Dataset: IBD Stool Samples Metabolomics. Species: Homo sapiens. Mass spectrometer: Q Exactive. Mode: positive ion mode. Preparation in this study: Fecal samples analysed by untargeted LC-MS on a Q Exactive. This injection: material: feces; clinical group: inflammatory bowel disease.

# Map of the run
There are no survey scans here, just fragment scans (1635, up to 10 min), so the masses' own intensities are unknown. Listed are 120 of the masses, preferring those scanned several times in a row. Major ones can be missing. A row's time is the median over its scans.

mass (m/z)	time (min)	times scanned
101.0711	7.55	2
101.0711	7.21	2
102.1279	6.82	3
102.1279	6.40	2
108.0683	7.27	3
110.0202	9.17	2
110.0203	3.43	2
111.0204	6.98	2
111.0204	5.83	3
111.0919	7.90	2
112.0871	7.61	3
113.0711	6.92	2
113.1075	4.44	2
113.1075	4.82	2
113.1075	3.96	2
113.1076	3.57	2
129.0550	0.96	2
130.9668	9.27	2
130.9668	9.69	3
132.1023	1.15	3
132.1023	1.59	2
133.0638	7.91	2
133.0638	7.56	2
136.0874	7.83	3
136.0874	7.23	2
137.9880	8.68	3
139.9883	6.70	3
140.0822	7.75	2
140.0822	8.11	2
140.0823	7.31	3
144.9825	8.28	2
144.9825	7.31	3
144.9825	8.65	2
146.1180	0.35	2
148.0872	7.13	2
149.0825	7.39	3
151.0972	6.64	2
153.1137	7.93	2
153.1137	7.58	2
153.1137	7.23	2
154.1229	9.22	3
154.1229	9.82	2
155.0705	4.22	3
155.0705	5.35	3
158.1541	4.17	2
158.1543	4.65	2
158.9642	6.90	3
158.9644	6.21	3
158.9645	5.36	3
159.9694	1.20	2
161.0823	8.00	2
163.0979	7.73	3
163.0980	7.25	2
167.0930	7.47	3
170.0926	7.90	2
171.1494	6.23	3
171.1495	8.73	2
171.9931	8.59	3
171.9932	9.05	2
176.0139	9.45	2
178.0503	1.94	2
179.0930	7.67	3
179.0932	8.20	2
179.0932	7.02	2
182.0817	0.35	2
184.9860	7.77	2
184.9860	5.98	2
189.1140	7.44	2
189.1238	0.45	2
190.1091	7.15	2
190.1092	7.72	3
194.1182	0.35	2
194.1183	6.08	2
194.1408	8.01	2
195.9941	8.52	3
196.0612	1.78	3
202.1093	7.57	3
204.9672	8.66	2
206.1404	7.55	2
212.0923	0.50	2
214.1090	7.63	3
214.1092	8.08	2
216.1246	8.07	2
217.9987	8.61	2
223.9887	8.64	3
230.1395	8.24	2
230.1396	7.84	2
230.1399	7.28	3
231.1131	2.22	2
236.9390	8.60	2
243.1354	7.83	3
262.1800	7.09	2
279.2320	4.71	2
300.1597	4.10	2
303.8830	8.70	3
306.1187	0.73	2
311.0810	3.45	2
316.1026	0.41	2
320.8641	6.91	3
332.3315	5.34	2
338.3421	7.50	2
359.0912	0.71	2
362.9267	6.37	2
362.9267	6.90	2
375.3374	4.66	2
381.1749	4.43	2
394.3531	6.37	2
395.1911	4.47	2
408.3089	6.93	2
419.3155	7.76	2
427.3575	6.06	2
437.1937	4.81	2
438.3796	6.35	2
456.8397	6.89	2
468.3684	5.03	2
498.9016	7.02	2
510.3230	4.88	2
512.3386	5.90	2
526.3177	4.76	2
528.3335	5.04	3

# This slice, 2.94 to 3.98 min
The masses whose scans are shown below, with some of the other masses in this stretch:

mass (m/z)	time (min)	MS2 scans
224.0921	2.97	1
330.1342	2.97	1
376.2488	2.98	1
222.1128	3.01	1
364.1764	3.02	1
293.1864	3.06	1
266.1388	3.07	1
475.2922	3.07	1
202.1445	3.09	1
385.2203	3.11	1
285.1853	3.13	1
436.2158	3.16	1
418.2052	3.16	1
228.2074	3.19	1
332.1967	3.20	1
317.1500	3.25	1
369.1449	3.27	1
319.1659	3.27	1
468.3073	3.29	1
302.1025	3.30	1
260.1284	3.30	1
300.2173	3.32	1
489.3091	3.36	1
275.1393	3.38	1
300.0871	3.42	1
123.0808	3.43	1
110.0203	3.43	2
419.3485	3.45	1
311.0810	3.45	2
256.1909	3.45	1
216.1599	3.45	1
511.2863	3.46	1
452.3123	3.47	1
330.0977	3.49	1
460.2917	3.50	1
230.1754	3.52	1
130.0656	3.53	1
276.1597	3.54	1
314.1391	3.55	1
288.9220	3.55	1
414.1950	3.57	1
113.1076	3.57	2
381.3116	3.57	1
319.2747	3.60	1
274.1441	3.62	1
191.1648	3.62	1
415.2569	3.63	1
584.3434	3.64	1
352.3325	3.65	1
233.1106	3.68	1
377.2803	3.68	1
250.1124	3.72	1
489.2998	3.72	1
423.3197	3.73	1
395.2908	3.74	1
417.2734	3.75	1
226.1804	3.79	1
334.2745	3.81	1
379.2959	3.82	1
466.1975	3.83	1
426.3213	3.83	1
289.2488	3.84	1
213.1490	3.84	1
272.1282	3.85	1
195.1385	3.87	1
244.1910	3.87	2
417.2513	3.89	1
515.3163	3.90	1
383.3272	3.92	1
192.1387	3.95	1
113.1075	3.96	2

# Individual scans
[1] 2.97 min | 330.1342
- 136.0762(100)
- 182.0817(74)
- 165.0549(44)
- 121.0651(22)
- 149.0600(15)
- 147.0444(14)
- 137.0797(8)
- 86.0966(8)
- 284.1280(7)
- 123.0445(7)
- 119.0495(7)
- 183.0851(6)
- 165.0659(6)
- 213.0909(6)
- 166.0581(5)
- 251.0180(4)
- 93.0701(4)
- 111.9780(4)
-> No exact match. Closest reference: a known compound, O=C(CCc1ccccc1)NC(Cc1ccc(O)cc1)C(=O)O ([M+H]+ 314.1387), shifted by +15.9949 (+O). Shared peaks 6, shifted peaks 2. Formula C18H19NO5, [M+H]+. Reads as an extra oxygen (hydroxylated or oxidized form). The scaffold is a hypothesis.
Peak formulas, by exact mass:
284.1280 = C17H18NO3+ (loss of CH2O2)
182.0817 = C9H12NO3+
165.0549 = C9H9O3+
149.0600 = C9H9O2+
147.0444 = C9H7O2+
136.0762 = C8H10NO+
123.0445 = C7H7O2+
121.0651 = C8H9O+
119.0495 = C8H7O+

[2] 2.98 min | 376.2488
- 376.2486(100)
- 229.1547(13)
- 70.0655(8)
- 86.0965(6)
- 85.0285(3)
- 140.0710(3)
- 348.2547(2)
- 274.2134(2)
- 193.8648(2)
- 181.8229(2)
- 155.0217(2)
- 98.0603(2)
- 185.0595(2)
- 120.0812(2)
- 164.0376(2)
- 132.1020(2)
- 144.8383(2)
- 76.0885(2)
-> Ion formula probably C22H34NO4+. A better scan would help confirm this.
Peak formulas, by exact mass:
376.2486 = C22H34NO4+ precursor
348.2547 = C21H34NO3+ (loss of CO)
185.0595 = C12H9O2+
155.0217 = C6H5NO4+•
140.0710 = C7H10NO2+
132.1020 = C6H14NO2+
120.0812 = C8H10N+
98.0603 = C5H8NO+
86.0965 = C5H12N+
85.0285 = C4H5O2+
70.0655 = C4H8N+

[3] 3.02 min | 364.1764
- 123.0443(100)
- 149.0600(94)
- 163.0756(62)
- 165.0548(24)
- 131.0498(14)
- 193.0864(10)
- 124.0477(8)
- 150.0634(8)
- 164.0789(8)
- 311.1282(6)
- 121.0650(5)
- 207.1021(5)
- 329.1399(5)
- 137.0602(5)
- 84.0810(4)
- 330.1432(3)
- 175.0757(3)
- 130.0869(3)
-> Ion C19H26NO6+, likely [M+NH4]+ of C19H22O6; structure open. Likely class: Diarylheptanoids.
Peak formulas, by exact mass:
329.1399 = C19H21O5+ (loss of H2O + NH3)
311.1282 = C19H19O4+ (loss of 2 H2O + NH3)
207.1021 = C12H15O3+
193.0864 = C11H13O3+
165.0548 = C9H9O3+
163.0756 = C10H11O2+
149.0600 = C9H9O2+
137.0602 = C8H9O2+
131.0498 = C9H7O+
123.0443 = C7H7O2+
121.0650 = C8H9O+
Ranked candidates for C19H22O6 [M+NH4]+:
Hirsutanonol, O=C(CCc1ccc(O)c(O)c1)CC(O)CCc1ccc(O)c(O)c1 42%
1,7-bis(3,4-dihydroxyphenyl)-6-hydroxyheptan-3-one, O=C(CCc1ccc(O)c(O)c1)CCC(O)Cc1ccc(O)c(O)c1 28%
other 30%

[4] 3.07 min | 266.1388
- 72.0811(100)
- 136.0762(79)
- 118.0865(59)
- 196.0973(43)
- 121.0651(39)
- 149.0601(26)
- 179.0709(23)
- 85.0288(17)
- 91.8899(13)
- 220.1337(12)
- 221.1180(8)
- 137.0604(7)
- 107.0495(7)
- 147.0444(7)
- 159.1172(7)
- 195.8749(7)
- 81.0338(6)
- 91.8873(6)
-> Ion formula C14H20NO4+; adduct and structure open. Likely class: Carboxylic acids and derivatives.
Peak formulas, by exact mass:
221.1180 = C13H17O3+ (loss of CH3NO)
220.1337 = C13H18NO2+ (loss of CH2O2)
196.0973 = C10H14NO3+ (loss of C4H6O)
179.0709 = C10H11O3+ (loss of C4H9NO)
159.1172 = C12H15+
149.0601 = C9H9O2+
147.0444 = C9H7O2+
137.0604 = C8H9O2+
136.0762 = C8H10NO+
121.0651 = C8H9O+
118.0865 = C5H12NO2+
107.0495 = C7H7O+
85.0288 = C4H5O2+
81.0338 = C5H5O+
72.0811 = C4H10N+

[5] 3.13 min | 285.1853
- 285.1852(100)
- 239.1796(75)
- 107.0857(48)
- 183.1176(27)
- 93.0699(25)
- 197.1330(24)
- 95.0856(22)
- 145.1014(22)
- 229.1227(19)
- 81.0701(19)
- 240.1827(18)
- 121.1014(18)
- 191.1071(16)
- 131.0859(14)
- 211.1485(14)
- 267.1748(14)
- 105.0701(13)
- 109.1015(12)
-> Ion formula C19H25O2+; adduct and structure open.
Peak formulas, by exact mass:
285.1852 = C19H25O2+ precursor
267.1748 = C19H23O+ (loss of H2O)
239.1796 = C18H23+ (loss of CH2O2)
229.1227 = C15H17O2+ (loss of C4H8)
211.1485 = C16H19+ (loss of C3H6O2)
197.1330 = C15H17+ (loss of C4H8O2)
191.1071 = C12H15O2+ (loss of C7H10)
183.1176 = C14H15+
145.1014 = C11H13+
131.0859 = C10H11+
121.1014 = C9H13+
109.1015 = C8H13+
107.0857 = C8H11+
105.0701 = C8H9+
95.0856 = C7H11+
93.0699 = C7H9+
81.0701 = C6H9+

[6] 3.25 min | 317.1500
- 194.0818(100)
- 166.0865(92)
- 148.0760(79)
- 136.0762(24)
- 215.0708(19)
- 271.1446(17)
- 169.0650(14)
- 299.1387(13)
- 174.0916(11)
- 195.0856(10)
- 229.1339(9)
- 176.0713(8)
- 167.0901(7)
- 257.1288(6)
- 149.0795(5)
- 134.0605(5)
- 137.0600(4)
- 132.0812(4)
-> Ion C17H21N2O4+, likely [M+H]+ of C17H20N2O4; structure open.
Peak formulas, by exact mass:
299.1387 = C17H19N2O3+ (loss of H2O)
271.1446 = C16H19N2O2+ (loss of CH2O2)
257.1288 = C15H17N2O2+ (loss of C2H4O2)
229.1339 = C14H17N2O+ (loss of C3H4O3)
215.0708 = C13H11O3+
194.0818 = C10H12NO3+
176.0713 = C10H10NO2+
174.0916 = C11H12NO+
169.0650 = C12H9O+
166.0865 = C9H12NO2+
148.0760 = C9H10NO+
137.0600 = C8H9O2+
136.0762 = C8H10NO+
134.0605 = C8H8NO+
132.0812 = C9H10N+
Ranked candidates for C17H20N2O4 [M+H]+:
Cc1c(C=O)[nH]c(Cc2[nH]c(C=O)c(C)c2CCC(=O)O)c1C (in silico) 13%
Cc1c(C=O)[nH]c(Cc2[nH]c(C=O)c(CCC(=O)O)c2C)c1C (in silico) 3%
other 84%

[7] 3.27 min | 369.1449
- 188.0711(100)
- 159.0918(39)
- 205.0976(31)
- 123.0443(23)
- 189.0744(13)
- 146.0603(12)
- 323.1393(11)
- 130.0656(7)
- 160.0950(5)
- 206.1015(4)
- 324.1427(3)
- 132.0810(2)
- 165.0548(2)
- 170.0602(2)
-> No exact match. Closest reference: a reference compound, O=C(CCc1ccccc1)NC(Cc1c[nH]c2ccccc12)C(=O)O ([M+H]+ 337.1547), shifted by +31.9898 (+O2). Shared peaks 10, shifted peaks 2. Ion C20H21N2O5+, neutral C20H20N2O5. Probably two more oxygens; the site is not known. The scaffold is a hypothesis.
Peak formulas, by exact mass:
323.1393 = C19H19N2O3+ (loss of CH2O2)
205.0976 = C11H13N2O2+
188.0711 = C11H10NO2+
170.0602 = C11H8NO+
165.0548 = C9H9O3+
159.0918 = C10H11N2+
146.0603 = C9H8NO+
132.0810 = C9H10N+
130.0656 = C9H8N+
123.0443 = C7H7O2+

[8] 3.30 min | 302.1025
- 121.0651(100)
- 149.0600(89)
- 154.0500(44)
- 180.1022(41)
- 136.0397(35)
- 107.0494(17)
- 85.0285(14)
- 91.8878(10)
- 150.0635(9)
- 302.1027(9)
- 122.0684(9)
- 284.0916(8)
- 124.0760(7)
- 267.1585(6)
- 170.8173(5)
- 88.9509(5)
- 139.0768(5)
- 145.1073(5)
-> Ion C16H16NO5+, likely [M+H]+ of C16H15NO5; structure open.
Peak formulas, by exact mass:
302.1027 = C16H16NO5+ precursor
284.0916 = C16H14NO4+ (loss of H2O)
154.0500 = C7H8NO3+
149.0600 = C9H9O2+
136.0397 = C7H6NO2+
124.0760 = C7H10NO+
121.0651 = C8H9O+
107.0494 = C7H7O+
85.0285 = C4H5O2+

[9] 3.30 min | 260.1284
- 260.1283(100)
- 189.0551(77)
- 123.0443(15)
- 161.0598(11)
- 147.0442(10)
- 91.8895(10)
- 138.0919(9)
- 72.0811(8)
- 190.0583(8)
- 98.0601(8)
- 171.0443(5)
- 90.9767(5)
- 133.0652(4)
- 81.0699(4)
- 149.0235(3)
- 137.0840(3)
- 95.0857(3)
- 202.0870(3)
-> Ion C15H18NO3+, likely [M+H]+ of C15H17NO3; structure open.
Peak formulas, by exact mass:
260.1283 = C15H18NO3+ precursor
189.0551 = C11H9O3+ (loss of C4H9N)
171.0443 = C11H7O2+ (loss of C4H11NO)
161.0598 = C10H9O2+ (loss of C5H9NO)
149.0235 = C8H5O3+
147.0442 = C9H7O2+
138.0919 = C8H12NO+
133.0652 = C9H9O+
123.0443 = C7H7O2+
98.0601 = C5H8NO+
81.0699 = C6H9+
72.0811 = C4H10N+
Ranked candidates for C15H17NO3 [M+H]+:
O=C(C=CC=Cc1ccc(O)c(O)c1)N1CCCC1 (in silico) 17%
other 83%

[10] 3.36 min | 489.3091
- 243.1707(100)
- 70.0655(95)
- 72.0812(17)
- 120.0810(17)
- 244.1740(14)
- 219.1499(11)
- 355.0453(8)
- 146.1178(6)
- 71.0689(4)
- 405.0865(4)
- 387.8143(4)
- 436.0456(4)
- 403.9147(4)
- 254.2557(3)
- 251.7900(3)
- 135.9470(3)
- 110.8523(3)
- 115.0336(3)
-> Ion C26H41N4O5+, likely [M+H]+ of C26H40N4O5; structure open. Likely class: Polypeptides.
Peak formulas, by exact mass:
243.1707 = C12H23N2O3+
219.1499 = C13H19N2O+
146.1178 = C7H16NO2+
120.0810 = C8H10N+
72.0812 = C4H10N+
70.0655 = C4H8N+
Ranked candidates for C26H40N4O5 [M+H]+:
COC(=O)C(CC(C)C)NC(=O)C1CCCN1C(=O)C(Cc1ccccc1)NC(=O)C(N)C(C)C (in silico) 16%
other 84%

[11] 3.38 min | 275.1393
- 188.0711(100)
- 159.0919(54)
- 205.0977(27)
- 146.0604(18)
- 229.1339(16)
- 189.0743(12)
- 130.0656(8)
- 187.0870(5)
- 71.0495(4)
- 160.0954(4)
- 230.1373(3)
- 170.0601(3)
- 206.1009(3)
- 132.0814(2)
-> Ion C15H19N2O3+, likely [M+H]+ of C15H18N2O3; structure open.
Peak formulas, by exact mass:
229.1339 = C14H17N2O+ (loss of CH2O2)
205.0977 = C11H13N2O2+ (loss of C4H6O)
188.0711 = C11H10NO2+ (loss of C4H9NO)
187.0870 = C11H11N2O+ (loss of C4H8O2)
159.0919 = C10H11N2+
146.0604 = C9H8NO+
130.0656 = C9H8N+
71.0495 = C4H7O+
Ranked candidates for C15H18N2O3 [M+H]+:
3-(1H-indol-3-yl)-2-(2-methylpropanamido)propanoic acid, CC(C)C(=O)NC(Cc1c[nH]c2ccccc12)C(=O)O 7%
C4:0 N-Acyl Tryptophan, CCCC(=O)NC(Cc1c[nH]c2ccccc12)C(=O)O (in silico) 5%
other 88%

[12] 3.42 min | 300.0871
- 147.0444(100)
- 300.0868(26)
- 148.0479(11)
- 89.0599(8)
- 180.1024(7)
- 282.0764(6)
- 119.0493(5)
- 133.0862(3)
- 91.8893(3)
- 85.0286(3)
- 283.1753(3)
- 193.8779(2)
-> Ion formula C16H14NO5+; adduct and structure open.
Peak formulas, by exact mass:
300.0868 = C16H14NO5+ precursor
282.0764 = C16H12NO4+ (loss of H2O)
147.0444 = C9H7O2+
119.0493 = C8H7O+

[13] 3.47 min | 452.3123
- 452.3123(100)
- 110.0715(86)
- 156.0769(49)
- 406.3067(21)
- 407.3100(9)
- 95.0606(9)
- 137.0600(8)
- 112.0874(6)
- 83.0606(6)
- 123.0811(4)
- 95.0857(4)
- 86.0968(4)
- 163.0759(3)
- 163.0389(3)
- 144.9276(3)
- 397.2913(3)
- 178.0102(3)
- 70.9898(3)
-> Ion C24H42N3O5+, likely [M+H]+ of C24H41N3O5; structure open. Likely class: Carboxylic acids and derivatives.
Peak formulas, by exact mass:
452.3123 = C24H42N3O5+ precursor
406.3067 = C23H40N3O3+ (loss of CH2O2)
163.0759 = C10H11O2+
156.0769 = C6H10N3O2+
137.0600 = C8H9O2+
123.0811 = C8H11O+
112.0874 = C5H10N3+
110.0715 = C5H8N3+
95.0857 = C7H11+
95.0606 = C5H7N2+
86.0968 = C5H12N+
83.0606 = C4H7N2+
Ranked candidates for C24H41N3O5 [M+H]+:
O=C(O)CCCCCCCCCCCCCCCCC(=O)NC(Cc1cnc[nH]1)C(=O)O (in silico) 12%
O=C(CCCCCCCC1OC1CCCCCCCCO)NC(Cc1cnc[nH]1)C(=O)O (in silico) 4%
other 84%

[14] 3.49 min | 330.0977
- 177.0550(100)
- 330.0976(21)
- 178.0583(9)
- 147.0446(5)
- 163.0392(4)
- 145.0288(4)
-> Ion formula C17H16NO6+; adduct and structure open.
Peak formulas, by exact mass:
330.0976 = C17H16NO6+ precursor
177.0550 = C10H9O3+
147.0446 = C9H7O2+

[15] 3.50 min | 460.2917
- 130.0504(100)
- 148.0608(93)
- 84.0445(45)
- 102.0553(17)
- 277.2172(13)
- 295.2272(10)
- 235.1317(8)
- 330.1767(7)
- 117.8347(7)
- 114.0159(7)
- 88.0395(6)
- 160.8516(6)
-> Ion C23H42NO8+, likely [M+H]+ of C23H41NO8; structure open. Likely class: Carboxylic acids and derivatives.
Peak formulas, by exact mass:
295.2272 = C18H31O3+
277.2172 = C18H29O2+
148.0608 = C5H10NO4+
130.0504 = C5H8NO3+
102.0553 = C4H8NO2+
88.0395 = C3H6NO2+
84.0445 = C4H6NO+

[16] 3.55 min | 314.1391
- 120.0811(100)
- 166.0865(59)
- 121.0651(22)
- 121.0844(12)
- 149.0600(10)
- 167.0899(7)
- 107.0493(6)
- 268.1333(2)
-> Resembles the [M+H]+ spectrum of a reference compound (O=C(CCc1ccccc1)NC(Cc1ccccc1)C(=O)O, m/z 298.1438); the precursor differs by +O. 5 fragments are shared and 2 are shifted. Formula C18H19NO4, [M+H]+. Reads as an extra oxygen (hydroxylated or oxidized form).
Peak formulas, by exact mass:
268.1333 = C17H18NO2+ (loss of CH2O2)
166.0865 = C9H12NO2+
149.0600 = C9H9O2+
121.0651 = C8H9O+
120.0811 = C8H10N+
107.0493 = C7H7O+

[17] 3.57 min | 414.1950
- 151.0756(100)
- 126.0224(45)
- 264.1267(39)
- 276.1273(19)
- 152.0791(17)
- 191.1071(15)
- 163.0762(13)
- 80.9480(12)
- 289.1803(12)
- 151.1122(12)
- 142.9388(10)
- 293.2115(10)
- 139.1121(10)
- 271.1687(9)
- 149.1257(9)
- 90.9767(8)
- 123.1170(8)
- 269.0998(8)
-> Ion C20H32NO6S+, likely [M+H]+ of C20H31NO6S; structure open. Likely class: Benzopyrans.
Peak formulas, by exact mass:
293.2115 = C18H29O3+
289.1803 = C18H25O3+
276.1273 = C12H22NO4S+
271.1687 = C18H23O2+
269.0998 = C17H17OS+
264.1267 = C11H22NO4S+
191.1071 = C12H15O2+
163.0762 = C10H11O2+
151.1122 = C10H15O+
151.0756 = C9H11O2+
139.1121 = C9H15O+
126.0224 = C2H8NO3S+
123.1170 = C9H15+
Ranked candidates for C20H31NO6S [M+H]+:
Cc1c(O)cc2c(c1C)OC(C)(CCCC(C)C(=O)NCCS(=O)(=O)O)CC2 (in silico) 21%
other 79%

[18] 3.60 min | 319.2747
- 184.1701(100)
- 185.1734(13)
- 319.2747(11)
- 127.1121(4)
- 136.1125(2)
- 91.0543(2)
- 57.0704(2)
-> [M]+ of C20H35N2O; best candidate, uncertain: benzyl-dimethyl-[3-(octanoylamino)propyl]azanium, CCCCCCCC(=O)NCCC[N+](C)(C)Cc1ccccc1. Likely class: Benzene and substituted derivatives.
Peak formulas, by exact mass:
319.2747 = C20H35N2O+ precursor
184.1701 = C11H22NO+
127.1121 = C8H15O+
Ranked candidates for C20H35N2O [M]+:
benzyl-dimethyl-[3-(octanoylamino)propyl]azanium, CCCCCCCC(=O)NCCC[N+](C)(C)Cc1ccccc1 57%
benzyl-dimethyl-[2-(octanoylamino)propyl]azanium, CCCCCCCC(=O)NC(C)C[N+](C)(C)Cc1ccccc1 5%
other 38%

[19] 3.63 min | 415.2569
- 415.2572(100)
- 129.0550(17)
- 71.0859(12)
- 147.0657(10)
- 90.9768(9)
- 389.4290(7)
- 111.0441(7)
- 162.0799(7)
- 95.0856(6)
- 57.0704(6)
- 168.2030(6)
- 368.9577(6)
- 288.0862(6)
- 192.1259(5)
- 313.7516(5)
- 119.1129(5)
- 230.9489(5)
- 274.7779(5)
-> Ion C22H36N2NaO4+, likely [M+Na]+ of C22H36N2O4; structure open. This ion alone may not settle the call.
Peak formulas, by exact mass:
415.2572 = C22H36N2NaO4+ precursor
192.1259 = C11H16N2O+•
162.0799 = C9H10N2O+•
147.0657 = C6H11O4+
129.0550 = C6H9O3+
111.0441 = C6H7O2+
95.0856 = C7H11+
71.0859 = C5H11+
57.0704 = C4H9+

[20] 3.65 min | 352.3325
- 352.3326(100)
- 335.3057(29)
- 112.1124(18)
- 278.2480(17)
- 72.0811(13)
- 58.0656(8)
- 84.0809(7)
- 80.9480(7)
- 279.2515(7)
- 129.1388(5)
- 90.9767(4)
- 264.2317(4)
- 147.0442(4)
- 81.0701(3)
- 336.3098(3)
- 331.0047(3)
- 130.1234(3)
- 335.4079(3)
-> Ion C21H42N3O+, likely [M+H]+ of C21H41N3O; structure open.
Peak formulas, by exact mass:
352.3326 = C21H42N3O+ precursor
335.3057 = C21H39N2O+ (loss of NH3)
278.2480 = C18H32NO+ (loss of C3H10N2)
264.2317 = C17H30NO+ (loss of C4H12N2)
130.1234 = C7H16NO+
129.1388 = C7H17N2+
112.1124 = C7H14N+
84.0809 = C5H10N+
81.0701 = C6H9+
72.0811 = C4H10N+
58.0656 = C3H8N+

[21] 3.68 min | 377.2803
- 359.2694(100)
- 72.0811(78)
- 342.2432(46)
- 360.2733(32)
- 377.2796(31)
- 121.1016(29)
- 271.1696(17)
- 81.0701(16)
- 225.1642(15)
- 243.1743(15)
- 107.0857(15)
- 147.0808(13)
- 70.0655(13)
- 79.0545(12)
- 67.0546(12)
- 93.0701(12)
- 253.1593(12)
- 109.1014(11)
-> Ion C22H37N2O3+, likely [M+H]+ of C22H36N2O3; structure open.
Peak formulas, by exact mass:
377.2796 = C22H37N2O3+ precursor
359.2694 = C22H35N2O2+ (loss of H2O)
342.2432 = C22H32NO2+ (loss of H2O + NH3)
243.1743 = C17H23O+
147.0808 = C10H11O+
121.1016 = C9H13+
109.1014 = C8H13+
107.0857 = C8H11+
93.0701 = C7H9+
81.0701 = C6H9+
79.0545 = C6H7+
72.0811 = C4H10N+
70.0655 = C4H8N+
67.0546 = C5H7+

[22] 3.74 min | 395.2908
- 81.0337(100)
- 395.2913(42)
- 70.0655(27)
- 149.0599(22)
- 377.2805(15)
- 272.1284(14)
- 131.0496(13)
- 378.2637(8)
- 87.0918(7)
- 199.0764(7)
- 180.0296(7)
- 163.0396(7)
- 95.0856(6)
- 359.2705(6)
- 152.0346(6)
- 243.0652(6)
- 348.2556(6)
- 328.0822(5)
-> Ion C22H39N2O4+, likely [M+H]+ of C22H38N2O4; structure open.
Peak formulas, by exact mass:
395.2913 = C22H39N2O4+ precursor
378.2637 = C22H36NO4+ (loss of NH3)
377.2805 = C22H37N2O3+ (loss of H2O)
359.2705 = C22H35N2O2+ (loss of 2 H2O)
199.0764 = C13H11O2+
180.0296 = C8H6NO4+
163.0396 = C9H7O3+
152.0346 = C7H6NO3+
149.0599 = C9H9O2+
131.0496 = C9H7O+
95.0856 = C7H11+
87.0918 = C4H11N2+
81.0337 = C5H5O+
70.0655 = C4H8N+

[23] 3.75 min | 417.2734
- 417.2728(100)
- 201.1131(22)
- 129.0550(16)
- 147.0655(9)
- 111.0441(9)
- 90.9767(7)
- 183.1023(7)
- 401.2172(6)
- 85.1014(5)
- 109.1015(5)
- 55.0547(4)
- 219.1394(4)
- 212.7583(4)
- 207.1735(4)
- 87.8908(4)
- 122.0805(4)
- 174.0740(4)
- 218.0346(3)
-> Appears at about the same time as scan 22, and the two masses fit one molecule, C22H38N2O4, as [M+H]+ there and [M+Na]+ here. So this ion is probably C22H38N2NaO4+.
Peak formulas, by exact mass:
417.2728 = C22H38N2NaO4+ precursor
201.1131 = C10H17O4+
183.1023 = C10H15O3+
174.0740 = C5H13NNaO4+
147.0655 = C6H11O4+
129.0550 = C6H9O3+
122.0805 = C4H12NO3+
111.0441 = C6H7O2+
109.1015 = C8H13+
85.1014 = C6H13+
55.0547 = C4H7+

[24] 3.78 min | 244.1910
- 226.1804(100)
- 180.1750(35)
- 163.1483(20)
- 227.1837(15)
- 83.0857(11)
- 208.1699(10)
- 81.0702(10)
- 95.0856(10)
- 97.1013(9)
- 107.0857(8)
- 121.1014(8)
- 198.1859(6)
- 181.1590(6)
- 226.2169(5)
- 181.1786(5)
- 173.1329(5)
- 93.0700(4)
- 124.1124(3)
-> Ion C13H26NO3+, likely [M+H]+ of C13H25NO3; structure open. Likely class: Fatty Acyls.
Peak formulas, by exact mass:
226.1804 = C13H24NO2+ (loss of H2O)
208.1699 = C13H22NO+ (loss of 2 H2O)
198.1859 = C12H24NO+ (loss of CH2O2)
181.1590 = C12H21O+ (loss of CH5NO2)
180.1750 = C12H22N+ (loss of CH2O2 + H2O)
173.1329 = C13H17+
163.1483 = C12H19+
121.1014 = C9H13+
107.0857 = C8H11+
97.1013 = C7H13+
95.0856 = C7H11+
83.0857 = C6H11+
81.0702 = C6H9+
Ranked candidates for C13H25NO3 [M+H]+:
13-amino-13-oxotridecanoic acid, NC(=O)CCCCCCCCCCCC(=O)O (in silico) 21%
other 79%

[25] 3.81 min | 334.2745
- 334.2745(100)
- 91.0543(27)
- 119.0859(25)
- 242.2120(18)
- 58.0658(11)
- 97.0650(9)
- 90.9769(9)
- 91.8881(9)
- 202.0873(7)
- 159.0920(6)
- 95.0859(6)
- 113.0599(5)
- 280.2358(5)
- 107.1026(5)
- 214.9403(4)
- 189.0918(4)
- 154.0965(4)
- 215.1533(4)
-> Ion formula C21H36NO2+; adduct and structure open.
Peak formulas, by exact mass:
334.2745 = C21H36NO2+ precursor
242.2120 = C14H28NO2+ (loss of C7H8)
119.0859 = C9H11+
113.0599 = C6H9O2+
97.0650 = C6H9O+
95.0859 = C7H11+
91.0543 = C7H7+
58.0658 = C3H8N+

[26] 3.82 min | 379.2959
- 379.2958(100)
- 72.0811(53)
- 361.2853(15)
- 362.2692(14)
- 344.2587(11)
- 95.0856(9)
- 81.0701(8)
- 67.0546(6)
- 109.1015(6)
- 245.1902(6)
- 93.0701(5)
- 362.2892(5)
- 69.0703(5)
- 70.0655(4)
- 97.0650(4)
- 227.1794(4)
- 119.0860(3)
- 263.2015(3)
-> Ion C22H39N2O3+, likely [M+H]+ of C22H38N2O3; structure open.
Peak formulas, by exact mass:
379.2958 = C22H39N2O3+ precursor
362.2692 = C22H36NO3+ (loss of NH3)
361.2853 = C22H37N2O2+ (loss of H2O)
344.2587 = C22H34NO2+ (loss of H2O + NH3)
263.2015 = C17H27O2+
245.1902 = C17H25O+
119.0860 = C9H11+
109.1015 = C8H13+
97.0650 = C6H9O+
95.0856 = C7H11+
93.0701 = C7H9+
81.0701 = C6H9+
72.0811 = C4H10N+
70.0655 = C4H8N+
69.0703 = C5H9+
67.0546 = C5H7+

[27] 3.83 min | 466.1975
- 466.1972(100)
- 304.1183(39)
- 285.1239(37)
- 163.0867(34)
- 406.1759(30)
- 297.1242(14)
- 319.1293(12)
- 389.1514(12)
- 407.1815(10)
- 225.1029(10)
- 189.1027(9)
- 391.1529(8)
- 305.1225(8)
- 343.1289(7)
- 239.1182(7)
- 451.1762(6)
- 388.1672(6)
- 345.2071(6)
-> Ion C25H28N3O6+, likely [M+H]+ of C25H27N3O6; structure open.
Peak formulas, by exact mass:
466.1972 = C25H28N3O6+ precursor
451.1762 = C24H25N3O6+•
406.1759 = C23H24N3O4+ (loss of C2H4O2)
391.1529 = C22H21N3O4+•
389.1514 = C23H21N2O4+ (loss of C2H7NO2)
388.1672 = C23H22N3O3+ (loss of C2H6O3)
343.1289 = C18H19N2O5+
319.1293 = C16H19N2O5+
304.1183 = C16H18NO5+
297.1242 = C17H17N2O3+
285.1239 = C16H17N2O3+
239.1182 = C15H15N2O+
225.1029 = C14H13N2O+
189.1027 = C11H13N2O+
163.0867 = C9H11N2O+
Ranked candidates for C25H27N3O6 [M+H]+:
Uroerythrin, C=CC1=C(C)C(=O)N=C1C=c1[nH]c(=Cc2[nH]c(O)c(C)c2CCC(=O)O)c(CCC(=O)O)c1C 29%
C=CC1=C(C)C(=Cc2[nH]c(C=C3NC(=O)C(C)=C3CCC(=O)O)c(CCC(=O)O)c2C)NC1=O 25%
other 46%

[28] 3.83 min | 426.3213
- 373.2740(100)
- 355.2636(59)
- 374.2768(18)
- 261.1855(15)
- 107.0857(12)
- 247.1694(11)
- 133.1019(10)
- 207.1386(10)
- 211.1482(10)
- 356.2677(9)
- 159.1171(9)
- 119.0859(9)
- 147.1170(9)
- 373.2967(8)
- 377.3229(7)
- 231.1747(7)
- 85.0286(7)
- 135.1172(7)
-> Level 3: C24H40O5 | [M+NH4]+ | cholic acid or isomer | O=C(O)CCC(C)C1CCC2C3C(O)CC4CC(O)CCC4(C)C3CC(O)C12C.
Peak formulas, by exact mass:
373.2740 = C24H37O3+ (loss of 2 H2O + NH3)
355.2636 = C24H35O2+
159.1171 = C12H15+
147.1170 = C11H15+
135.1172 = C10H15+
133.1019 = C10H13+
119.0859 = C9H11+
107.0857 = C8H11+

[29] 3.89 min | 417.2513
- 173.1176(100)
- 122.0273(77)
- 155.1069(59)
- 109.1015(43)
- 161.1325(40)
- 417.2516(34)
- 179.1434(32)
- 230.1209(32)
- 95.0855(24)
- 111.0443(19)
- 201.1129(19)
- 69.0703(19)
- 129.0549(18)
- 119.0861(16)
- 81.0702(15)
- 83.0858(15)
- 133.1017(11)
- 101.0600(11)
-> Comes out with scan 26, and together they fit one molecule, C22H38N2O3, as [M+H]+ there and [M+K]+ here. Without that clue: Small ions: 173.1176 C9H17O3+, 161.1325 C12H17+, 155.1069 C9H15O2+, 133.1017 C10H13+, 129.0549 C6H9O3+, 119.0861 C9H11+, 111.0443 C6H7O2+, 109.1015 C8H13+, 101.0600 C5H9O2+, 95.0855 C7H11+, 83.0858 C6H11+, 81.0702 C6H9+, 69.0703 C5H9+. No formula scored well. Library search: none.

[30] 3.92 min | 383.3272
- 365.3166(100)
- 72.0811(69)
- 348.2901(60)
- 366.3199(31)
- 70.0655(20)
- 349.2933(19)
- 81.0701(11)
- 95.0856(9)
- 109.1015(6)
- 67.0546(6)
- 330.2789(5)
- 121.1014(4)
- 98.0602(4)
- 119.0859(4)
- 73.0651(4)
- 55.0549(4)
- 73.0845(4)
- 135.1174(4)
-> Ion C22H43N2O3+, likely [M+H]+ of C22H42N2O3; structure open.
Peak formulas, by exact mass:
365.3166 = C22H41N2O2+ (loss of H2O)
348.2901 = C22H38NO2+ (loss of H2O + NH3)
330.2789 = C22H36NO+ (loss of 2 H2O + NH3)
121.1014 = C9H13+
109.1015 = C8H13+
98.0602 = C5H8NO+
95.0856 = C7H11+
81.0701 = C6H9+
72.0811 = C4H10N+
70.0655 = C4H8N+
67.0546 = C5H7+

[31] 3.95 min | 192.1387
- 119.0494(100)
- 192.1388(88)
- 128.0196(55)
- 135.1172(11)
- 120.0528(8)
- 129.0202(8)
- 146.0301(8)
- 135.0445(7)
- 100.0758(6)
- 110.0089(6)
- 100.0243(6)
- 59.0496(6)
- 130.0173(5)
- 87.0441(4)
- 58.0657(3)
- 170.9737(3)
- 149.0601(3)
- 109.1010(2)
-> Ion formula C12H18NO+; adduct and structure open.
Peak formulas, by exact mass:
192.1388 = C12H18NO+ precursor
135.1172 = C10H15+ (loss of C2H3NO)
119.0494 = C8H7O+ (loss of C4H11N)
100.0758 = C5H10NO+ (loss of C7H8)
59.0496 = C3H7O+

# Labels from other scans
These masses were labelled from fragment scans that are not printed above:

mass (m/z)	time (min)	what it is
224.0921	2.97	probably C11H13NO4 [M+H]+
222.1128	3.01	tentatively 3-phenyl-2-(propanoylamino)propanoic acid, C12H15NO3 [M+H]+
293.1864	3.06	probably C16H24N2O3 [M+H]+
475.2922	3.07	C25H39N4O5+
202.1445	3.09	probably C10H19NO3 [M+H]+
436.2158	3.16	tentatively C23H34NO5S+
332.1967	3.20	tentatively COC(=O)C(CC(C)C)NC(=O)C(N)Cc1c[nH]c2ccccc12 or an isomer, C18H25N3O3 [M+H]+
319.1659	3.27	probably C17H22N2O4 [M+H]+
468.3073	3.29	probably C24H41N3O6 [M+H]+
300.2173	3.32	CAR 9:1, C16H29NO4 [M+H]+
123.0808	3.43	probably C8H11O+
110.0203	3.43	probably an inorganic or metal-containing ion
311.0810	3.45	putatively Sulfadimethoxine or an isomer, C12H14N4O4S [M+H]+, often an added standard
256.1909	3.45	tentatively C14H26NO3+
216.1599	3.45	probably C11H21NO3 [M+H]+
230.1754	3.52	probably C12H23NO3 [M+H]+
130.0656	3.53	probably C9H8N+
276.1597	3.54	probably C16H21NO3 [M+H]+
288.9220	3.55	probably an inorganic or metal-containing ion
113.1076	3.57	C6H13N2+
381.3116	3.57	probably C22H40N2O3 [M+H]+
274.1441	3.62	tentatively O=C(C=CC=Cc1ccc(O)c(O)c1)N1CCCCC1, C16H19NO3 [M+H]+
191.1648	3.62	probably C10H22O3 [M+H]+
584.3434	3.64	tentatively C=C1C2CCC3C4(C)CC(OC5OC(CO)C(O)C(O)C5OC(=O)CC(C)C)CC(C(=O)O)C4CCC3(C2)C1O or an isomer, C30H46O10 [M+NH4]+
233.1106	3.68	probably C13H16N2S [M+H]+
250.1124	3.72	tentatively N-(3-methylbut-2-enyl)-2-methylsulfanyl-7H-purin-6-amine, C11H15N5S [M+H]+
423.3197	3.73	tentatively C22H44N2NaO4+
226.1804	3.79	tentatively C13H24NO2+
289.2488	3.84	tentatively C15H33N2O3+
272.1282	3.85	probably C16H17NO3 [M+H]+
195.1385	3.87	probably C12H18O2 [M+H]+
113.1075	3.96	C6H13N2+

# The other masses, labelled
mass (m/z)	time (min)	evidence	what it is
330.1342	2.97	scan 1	probably C18H19NO5 [M+H]+
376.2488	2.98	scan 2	tentatively C22H34NO4+
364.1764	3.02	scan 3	probably C19H22O6 [M+NH4]+
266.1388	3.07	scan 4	C14H20NO4+
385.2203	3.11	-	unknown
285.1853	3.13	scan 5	C19H25O2+
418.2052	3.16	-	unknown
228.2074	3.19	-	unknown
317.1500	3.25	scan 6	probably C17H20N2O4 [M+H]+
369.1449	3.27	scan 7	probably C20H20N2O5 [M+H]+
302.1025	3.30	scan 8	probably C16H15NO5 [M+H]+
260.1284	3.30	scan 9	probably C15H17NO3 [M+H]+
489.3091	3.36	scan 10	probably C26H40N4O5 [M+H]+
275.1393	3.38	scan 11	probably C15H18N2O3 [M+H]+
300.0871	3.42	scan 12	C16H14NO5+
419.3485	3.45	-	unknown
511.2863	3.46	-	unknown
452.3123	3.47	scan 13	probably C24H41N3O5 [M+H]+
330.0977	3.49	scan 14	C17H16NO6+
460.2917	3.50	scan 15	probably C23H41NO8 [M+H]+
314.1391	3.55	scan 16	probably C18H19NO4 [M+H]+
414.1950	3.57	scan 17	probably C20H31NO6S [M+H]+
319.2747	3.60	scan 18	tentatively benzyl-dimethyl-[3-(octanoylamino)propyl]azanium, C20H35N2O [M]+, usually a lab contaminant
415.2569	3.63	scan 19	probably C22H36N2O4 [M+Na]+
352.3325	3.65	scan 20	probably C21H41N3O [M+H]+
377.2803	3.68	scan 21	probably C22H36N2O3 [M+H]+
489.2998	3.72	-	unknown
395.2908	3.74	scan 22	probably C22H38N2O4 [M+H]+
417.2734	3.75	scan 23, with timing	probably [M+Na]+ of the molecule that gives 395.2908 (C22H38N2O4)
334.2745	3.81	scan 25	C21H36NO2+
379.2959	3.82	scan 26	probably C22H38N2O3 [M+H]+
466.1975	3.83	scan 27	probably C25H27N3O6 [M+H]+
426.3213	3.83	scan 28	tentatively cholic acid or an isomer, C24H40O5 [M+NH4]+
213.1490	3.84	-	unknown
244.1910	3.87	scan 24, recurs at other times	probably C13H25NO3 [M+H]+ (perhaps background, or a peak's tail)
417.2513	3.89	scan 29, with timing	probably [M+K]+ of the molecule that gives 379.2959 (C22H38N2O3)
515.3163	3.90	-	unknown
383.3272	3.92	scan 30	probably C22H42N2O3 [M+H]+
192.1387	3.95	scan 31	C12H18NO+

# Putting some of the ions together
- At 3.74 min, 2 masses probably come from one molecule, C22H38N2O4: 395.2908 [M+H]+ and 417.2734 [M+Na]+.
- At 3.82 min, 2 masses probably come from one molecule, C22H38N2O3: 379.2959 [M+H]+ and 417.2513 [M+K]+.